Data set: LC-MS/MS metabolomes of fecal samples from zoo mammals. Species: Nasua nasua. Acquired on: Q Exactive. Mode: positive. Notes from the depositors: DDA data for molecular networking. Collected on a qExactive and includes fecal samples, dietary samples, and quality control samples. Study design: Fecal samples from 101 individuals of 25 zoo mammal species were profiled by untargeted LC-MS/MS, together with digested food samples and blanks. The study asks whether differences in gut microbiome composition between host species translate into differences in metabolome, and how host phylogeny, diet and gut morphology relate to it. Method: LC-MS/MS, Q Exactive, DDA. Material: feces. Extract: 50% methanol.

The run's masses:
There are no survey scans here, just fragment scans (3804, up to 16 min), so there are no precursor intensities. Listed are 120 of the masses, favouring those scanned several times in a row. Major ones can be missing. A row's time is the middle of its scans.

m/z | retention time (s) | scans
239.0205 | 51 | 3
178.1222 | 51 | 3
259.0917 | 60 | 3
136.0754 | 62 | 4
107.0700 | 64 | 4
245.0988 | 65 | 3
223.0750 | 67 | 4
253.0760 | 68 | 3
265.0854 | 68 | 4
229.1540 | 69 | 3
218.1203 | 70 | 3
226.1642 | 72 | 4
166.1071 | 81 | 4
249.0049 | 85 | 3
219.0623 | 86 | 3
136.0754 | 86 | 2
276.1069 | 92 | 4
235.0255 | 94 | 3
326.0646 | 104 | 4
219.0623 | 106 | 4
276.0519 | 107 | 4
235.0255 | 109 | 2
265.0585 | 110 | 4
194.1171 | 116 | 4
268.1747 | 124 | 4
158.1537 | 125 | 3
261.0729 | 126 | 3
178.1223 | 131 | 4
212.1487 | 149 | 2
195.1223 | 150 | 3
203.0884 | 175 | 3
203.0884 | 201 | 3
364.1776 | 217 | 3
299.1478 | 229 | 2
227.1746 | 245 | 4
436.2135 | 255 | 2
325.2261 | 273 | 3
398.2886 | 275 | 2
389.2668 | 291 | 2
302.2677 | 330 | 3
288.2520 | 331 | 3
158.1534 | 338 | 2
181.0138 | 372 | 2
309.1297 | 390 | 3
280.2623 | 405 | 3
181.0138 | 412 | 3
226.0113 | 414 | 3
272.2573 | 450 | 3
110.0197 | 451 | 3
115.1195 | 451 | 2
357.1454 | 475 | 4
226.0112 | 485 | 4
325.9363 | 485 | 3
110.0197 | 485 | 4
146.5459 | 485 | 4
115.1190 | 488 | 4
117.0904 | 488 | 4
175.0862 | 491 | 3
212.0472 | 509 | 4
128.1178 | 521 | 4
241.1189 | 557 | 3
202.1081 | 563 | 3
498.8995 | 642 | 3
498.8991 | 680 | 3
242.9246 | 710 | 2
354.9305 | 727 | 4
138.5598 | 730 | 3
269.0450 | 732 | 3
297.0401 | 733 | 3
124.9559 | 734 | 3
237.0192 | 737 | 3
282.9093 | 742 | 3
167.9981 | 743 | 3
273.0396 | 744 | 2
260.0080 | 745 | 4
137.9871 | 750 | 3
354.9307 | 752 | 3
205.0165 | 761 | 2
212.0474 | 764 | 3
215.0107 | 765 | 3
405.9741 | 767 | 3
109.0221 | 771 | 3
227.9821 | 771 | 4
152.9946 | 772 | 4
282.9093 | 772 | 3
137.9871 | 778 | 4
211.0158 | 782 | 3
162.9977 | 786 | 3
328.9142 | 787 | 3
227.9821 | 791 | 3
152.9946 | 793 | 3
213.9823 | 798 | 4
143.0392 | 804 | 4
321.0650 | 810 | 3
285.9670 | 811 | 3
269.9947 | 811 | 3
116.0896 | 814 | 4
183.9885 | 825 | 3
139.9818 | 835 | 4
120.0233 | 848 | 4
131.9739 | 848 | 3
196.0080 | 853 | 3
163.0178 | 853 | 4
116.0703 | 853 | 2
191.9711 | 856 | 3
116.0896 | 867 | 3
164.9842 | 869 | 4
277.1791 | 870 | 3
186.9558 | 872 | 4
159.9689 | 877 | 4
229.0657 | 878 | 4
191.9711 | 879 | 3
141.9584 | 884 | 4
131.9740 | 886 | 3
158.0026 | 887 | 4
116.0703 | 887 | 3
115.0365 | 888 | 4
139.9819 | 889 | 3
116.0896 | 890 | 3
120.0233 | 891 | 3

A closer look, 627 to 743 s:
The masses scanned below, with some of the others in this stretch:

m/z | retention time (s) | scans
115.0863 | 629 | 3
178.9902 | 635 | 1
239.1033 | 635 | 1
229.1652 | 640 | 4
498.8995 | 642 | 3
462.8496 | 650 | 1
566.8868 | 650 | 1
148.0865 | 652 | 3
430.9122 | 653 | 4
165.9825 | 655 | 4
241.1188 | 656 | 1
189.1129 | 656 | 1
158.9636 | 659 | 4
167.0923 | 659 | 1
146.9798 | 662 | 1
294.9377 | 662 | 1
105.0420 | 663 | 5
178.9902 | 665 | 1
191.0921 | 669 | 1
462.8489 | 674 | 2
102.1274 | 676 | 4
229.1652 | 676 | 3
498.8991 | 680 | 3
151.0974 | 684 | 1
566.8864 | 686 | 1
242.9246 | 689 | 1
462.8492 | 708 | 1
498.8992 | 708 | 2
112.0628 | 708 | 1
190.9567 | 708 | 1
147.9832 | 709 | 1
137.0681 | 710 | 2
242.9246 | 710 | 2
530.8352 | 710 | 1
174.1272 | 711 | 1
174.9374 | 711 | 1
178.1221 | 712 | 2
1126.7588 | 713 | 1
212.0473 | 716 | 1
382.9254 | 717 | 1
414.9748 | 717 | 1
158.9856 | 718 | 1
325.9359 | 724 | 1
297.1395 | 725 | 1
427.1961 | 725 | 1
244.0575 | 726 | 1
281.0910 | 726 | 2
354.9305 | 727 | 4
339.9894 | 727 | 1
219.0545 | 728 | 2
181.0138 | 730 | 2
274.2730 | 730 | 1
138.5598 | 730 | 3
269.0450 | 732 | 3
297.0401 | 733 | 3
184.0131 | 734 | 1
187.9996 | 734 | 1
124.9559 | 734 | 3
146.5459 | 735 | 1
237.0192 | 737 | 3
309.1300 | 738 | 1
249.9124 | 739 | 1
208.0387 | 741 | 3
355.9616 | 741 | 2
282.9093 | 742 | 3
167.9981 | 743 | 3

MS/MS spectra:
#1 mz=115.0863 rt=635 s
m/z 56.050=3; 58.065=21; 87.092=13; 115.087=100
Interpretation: [M+H]+ of C5H10N2O; best candidate, uncertain: 1,3-Dimethyl-2-imidazolidinone, CN1CCN(C)C1=O. Estimated probability 0.68.
Ranked candidates for C5H10N2O [M+H]+: 1,3-Dimethyl-2-imidazolidinone, CN1CCN(C)C1=O: 0.68 | 1-methylpiperazin-2-one, CN1CCNCC1=O: 0.07 | not listed: 0.25
Assigned peaks: 115.087 precursor | 87.092 C4H11N2+ loss of CO | 58.065 C3H8N+ loss of C2H3NO | 56.050 C3H6N+ loss of C2H5NO

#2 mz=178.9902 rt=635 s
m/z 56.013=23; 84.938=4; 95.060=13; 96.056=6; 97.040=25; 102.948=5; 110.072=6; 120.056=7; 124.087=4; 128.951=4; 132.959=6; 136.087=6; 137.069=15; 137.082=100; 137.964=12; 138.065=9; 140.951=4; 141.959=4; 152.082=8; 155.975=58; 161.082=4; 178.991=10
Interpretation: No confident match or formula.

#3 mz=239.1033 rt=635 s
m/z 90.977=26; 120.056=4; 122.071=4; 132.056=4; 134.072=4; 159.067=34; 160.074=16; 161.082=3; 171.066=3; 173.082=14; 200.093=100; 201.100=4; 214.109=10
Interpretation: Likely formula C12H10N6 ([M+H]+, ion C12H11N6+). A better scan would help confirm this. Estimated probability 0.70.
Ranked candidates for C12H10N6 [M+H]+: Cc1nnc2c3nnc(C)n3c3ccccc3n12: 0.20 | not listed: 0.80
Assigned peaks: 200.093 C10H10N5+ loss of C2HN | 173.082 C9H9N4+ loss of C3H2N2 | 160.074 C8H8N4+• | 159.067 C8H7N4+ loss of C4H4N2 | 122.071 C6H8N3+

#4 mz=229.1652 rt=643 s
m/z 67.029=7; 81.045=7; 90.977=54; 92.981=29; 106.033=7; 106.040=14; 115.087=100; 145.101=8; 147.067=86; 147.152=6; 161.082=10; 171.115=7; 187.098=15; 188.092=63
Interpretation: Composition C10H21N4O2+; not identified further. A better scan would help confirm this. Much of the strong signal is not assigned to this ion.

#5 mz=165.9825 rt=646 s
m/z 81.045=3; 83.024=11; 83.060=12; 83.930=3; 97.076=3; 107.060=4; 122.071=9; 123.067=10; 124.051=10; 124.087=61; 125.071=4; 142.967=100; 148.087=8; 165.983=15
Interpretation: Unknown.

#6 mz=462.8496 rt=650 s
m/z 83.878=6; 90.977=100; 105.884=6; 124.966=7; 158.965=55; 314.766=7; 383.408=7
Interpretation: Reads as inorganic or metal-containing ion. Estimated probability 0.65.

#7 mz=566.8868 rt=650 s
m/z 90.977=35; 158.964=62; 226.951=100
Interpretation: Reads as salt cluster ion. Estimated probability 0.80.

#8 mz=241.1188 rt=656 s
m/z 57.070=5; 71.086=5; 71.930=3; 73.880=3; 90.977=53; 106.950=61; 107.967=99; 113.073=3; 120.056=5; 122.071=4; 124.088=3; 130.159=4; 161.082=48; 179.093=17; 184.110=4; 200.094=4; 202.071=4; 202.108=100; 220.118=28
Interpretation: Composition C12H13N6+; not identified further. Another ion of the same compound would help confirm this. Much of the strong signal is not assigned to this ion.

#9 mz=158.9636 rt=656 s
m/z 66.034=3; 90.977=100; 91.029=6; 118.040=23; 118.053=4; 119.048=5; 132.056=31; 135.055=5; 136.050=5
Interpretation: No confident match or formula.

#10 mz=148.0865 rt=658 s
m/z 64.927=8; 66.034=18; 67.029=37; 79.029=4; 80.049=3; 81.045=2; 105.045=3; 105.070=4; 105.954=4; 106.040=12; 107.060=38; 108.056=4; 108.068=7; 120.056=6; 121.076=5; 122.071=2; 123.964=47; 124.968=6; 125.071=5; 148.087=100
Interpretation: Composition C8H10N3+; not identified further. Estimated probability 0.93.
Assigned peaks: 148.087 precursor | 122.071 C6H8N3+ loss of C2H2 | 121.076 C7H9N2+ loss of HCN | 120.056 C6H6N3+ loss of C2H4 | 108.068 C6H8N2+• | 108.056 C5H6N3+ loss of C3H4 | 107.060 C6H7N2+ loss of C2H3N | 106.040 C5H4N3+ loss of C3H6 | 105.045 C6H5N2+ loss of C2H5N | 81.045 C4H5N2+ loss of C4H5N | 80.049 C5H6N+ loss of C3H4N2 | 79.029 C4H3N2+ loss of C4H7N | 67.029 C3H3N2+ loss of C5H7N | 66.034 C4H4N+ loss of C4H6N2

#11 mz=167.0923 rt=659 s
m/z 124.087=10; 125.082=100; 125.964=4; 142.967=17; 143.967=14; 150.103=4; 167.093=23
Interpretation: Likely formula C7H10N4O ([M+H]+, ion C7H11N4O+). Estimated probability 0.80.
Assigned peaks: 167.093 precursor | 125.082 C5H9N4+ loss of C2H2O | 124.087 C6H10N3+ loss of HNCO

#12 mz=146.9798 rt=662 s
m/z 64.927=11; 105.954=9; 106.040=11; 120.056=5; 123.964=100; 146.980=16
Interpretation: Probably not a sample metabolite as such: magnesium adduct ion, MgC2H4N2O2Cl+. Estimated probability 0.69.

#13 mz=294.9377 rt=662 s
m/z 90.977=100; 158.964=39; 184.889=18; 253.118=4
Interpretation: Reads as salt cluster ion. Estimated probability 0.80.

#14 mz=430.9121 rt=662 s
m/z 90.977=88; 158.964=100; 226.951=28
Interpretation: Reads as salt cluster ion. Estimated probability 0.84.

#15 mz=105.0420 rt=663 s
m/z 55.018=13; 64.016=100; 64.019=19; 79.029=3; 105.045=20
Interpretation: Composition C4H6N2Na+; not identified further. A better scan would help confirm this. Estimated probability 0.90.
Assigned peaks: 64.019 C4H2N+ | 64.016 C2H3NNa+ loss of C2H3N

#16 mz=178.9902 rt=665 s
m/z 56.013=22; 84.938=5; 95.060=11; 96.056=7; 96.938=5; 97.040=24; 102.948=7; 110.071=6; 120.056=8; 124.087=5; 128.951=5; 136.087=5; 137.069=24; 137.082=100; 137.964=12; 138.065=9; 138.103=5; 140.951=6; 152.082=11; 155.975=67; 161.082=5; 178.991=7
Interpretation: No annotation.

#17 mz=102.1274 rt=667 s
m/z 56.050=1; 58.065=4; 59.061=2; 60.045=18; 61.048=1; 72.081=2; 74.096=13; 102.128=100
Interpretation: Composition C6H16N+; not identified further.

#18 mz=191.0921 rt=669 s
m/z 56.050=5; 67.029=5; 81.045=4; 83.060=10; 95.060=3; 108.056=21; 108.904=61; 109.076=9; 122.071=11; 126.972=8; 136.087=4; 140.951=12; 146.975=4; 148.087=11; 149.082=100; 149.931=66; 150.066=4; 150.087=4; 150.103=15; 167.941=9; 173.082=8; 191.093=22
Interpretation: Composition C9H11N4O+; not identified further.

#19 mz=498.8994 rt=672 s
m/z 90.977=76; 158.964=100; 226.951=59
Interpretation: Reads as salt cluster ion. Estimated probability 0.96.

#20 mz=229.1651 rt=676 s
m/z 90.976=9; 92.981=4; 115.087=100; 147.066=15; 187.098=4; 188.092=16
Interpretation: Composition C10H21N4O2+; not identified further. A better scan would help confirm this. Estimated probability 0.92.
Assigned peaks: 115.087 C5H11N2O+

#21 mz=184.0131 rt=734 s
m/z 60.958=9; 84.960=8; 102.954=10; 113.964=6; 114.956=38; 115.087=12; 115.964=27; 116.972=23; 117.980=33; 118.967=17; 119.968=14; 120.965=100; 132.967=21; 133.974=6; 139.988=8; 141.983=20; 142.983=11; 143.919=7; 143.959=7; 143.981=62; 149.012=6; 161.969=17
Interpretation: Reads as inorganic or metal-containing ion. Estimated probability 0.80.

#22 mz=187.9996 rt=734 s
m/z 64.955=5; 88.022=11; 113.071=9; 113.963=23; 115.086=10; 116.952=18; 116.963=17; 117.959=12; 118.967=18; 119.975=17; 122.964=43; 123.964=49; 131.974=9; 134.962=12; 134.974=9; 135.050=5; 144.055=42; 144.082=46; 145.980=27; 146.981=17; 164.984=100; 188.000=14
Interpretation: Reads as inorganic or metal-containing ion. Estimated probability 0.80.

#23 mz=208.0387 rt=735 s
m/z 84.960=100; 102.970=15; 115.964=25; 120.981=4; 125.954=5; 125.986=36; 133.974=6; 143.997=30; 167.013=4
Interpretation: Probably not a sample metabolite as such: calcium adduct ion, CaC7H10N3O2+. Estimated probability 0.80.

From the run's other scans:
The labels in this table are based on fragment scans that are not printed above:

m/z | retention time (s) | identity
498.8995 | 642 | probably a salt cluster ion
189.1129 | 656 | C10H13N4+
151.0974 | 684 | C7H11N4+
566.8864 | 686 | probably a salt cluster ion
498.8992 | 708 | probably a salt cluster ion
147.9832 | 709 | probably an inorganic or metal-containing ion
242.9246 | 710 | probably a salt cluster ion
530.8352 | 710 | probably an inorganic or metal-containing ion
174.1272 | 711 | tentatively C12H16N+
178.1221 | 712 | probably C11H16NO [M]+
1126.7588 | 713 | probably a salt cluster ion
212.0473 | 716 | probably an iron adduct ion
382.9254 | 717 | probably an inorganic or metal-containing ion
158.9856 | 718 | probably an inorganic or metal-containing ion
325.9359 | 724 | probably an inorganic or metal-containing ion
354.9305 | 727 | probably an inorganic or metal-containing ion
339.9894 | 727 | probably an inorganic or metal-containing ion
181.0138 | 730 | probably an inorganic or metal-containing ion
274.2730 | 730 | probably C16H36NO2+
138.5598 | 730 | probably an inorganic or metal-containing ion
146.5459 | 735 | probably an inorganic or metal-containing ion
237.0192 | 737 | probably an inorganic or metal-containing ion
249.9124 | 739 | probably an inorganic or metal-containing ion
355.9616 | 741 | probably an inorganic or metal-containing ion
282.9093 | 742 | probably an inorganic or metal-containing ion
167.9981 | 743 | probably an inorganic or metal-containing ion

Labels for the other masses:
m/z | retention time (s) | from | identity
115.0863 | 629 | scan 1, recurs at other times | tentatively 1,3-Dimethyl-2-imidazolidinone, C5H10N2O [M+H]+ (perhaps background, or a peak's tail)
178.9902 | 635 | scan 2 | unlabelled
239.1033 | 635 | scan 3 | probably C12H10N6 [M+H]+
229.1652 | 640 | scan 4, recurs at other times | probably C10H21N4O2+ (the spectrum may be mixed) (perhaps background, or a peak's tail)
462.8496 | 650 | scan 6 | probably an inorganic or metal-containing ion
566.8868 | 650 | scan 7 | probably a salt cluster ion
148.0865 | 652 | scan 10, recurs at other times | C8H10N3+ (perhaps background, or a peak's tail)
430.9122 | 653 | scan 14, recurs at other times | probably a salt cluster ion (perhaps background, or a peak's tail)
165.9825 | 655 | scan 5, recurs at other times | unlabelled (perhaps background, or a peak's tail)
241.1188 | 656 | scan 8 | probably C12H13N6+ (the spectrum may be mixed)
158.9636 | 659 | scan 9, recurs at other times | unlabelled (perhaps background, or a peak's tail)
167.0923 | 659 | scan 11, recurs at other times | probably C7H10N4O [M+H]+ (perhaps background, or a peak's tail)
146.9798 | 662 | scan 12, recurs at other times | probably a magnesium adduct ion (perhaps background, or a peak's tail)
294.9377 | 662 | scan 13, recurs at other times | probably a salt cluster ion (perhaps background, or a peak's tail)
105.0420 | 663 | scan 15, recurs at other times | probably C4H6N2Na+ (perhaps background, or a peak's tail)
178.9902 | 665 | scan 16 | unlabelled
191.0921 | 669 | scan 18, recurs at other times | probably C9H11N4O+ (perhaps background, or a peak's tail)
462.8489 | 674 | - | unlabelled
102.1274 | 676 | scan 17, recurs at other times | probably C6H16N+ (perhaps background, or a peak's tail)
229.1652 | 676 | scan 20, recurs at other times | probably C10H21N4O2+ (perhaps background, or a peak's tail)
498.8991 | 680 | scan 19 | probably a salt cluster ion
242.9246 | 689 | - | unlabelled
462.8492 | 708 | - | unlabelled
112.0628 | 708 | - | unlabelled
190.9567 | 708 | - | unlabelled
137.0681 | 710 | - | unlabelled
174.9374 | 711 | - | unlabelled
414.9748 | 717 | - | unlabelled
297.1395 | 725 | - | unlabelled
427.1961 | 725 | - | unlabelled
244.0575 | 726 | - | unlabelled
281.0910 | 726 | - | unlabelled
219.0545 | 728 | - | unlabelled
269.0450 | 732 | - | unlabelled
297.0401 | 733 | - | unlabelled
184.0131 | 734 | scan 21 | probably an inorganic or metal-containing ion
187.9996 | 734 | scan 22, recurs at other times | probably an inorganic or metal-containing ion (perhaps background, or a peak's tail)
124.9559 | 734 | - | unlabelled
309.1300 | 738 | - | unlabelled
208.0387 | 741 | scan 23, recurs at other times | probably a calcium adduct ion (perhaps background, or a peak's tail)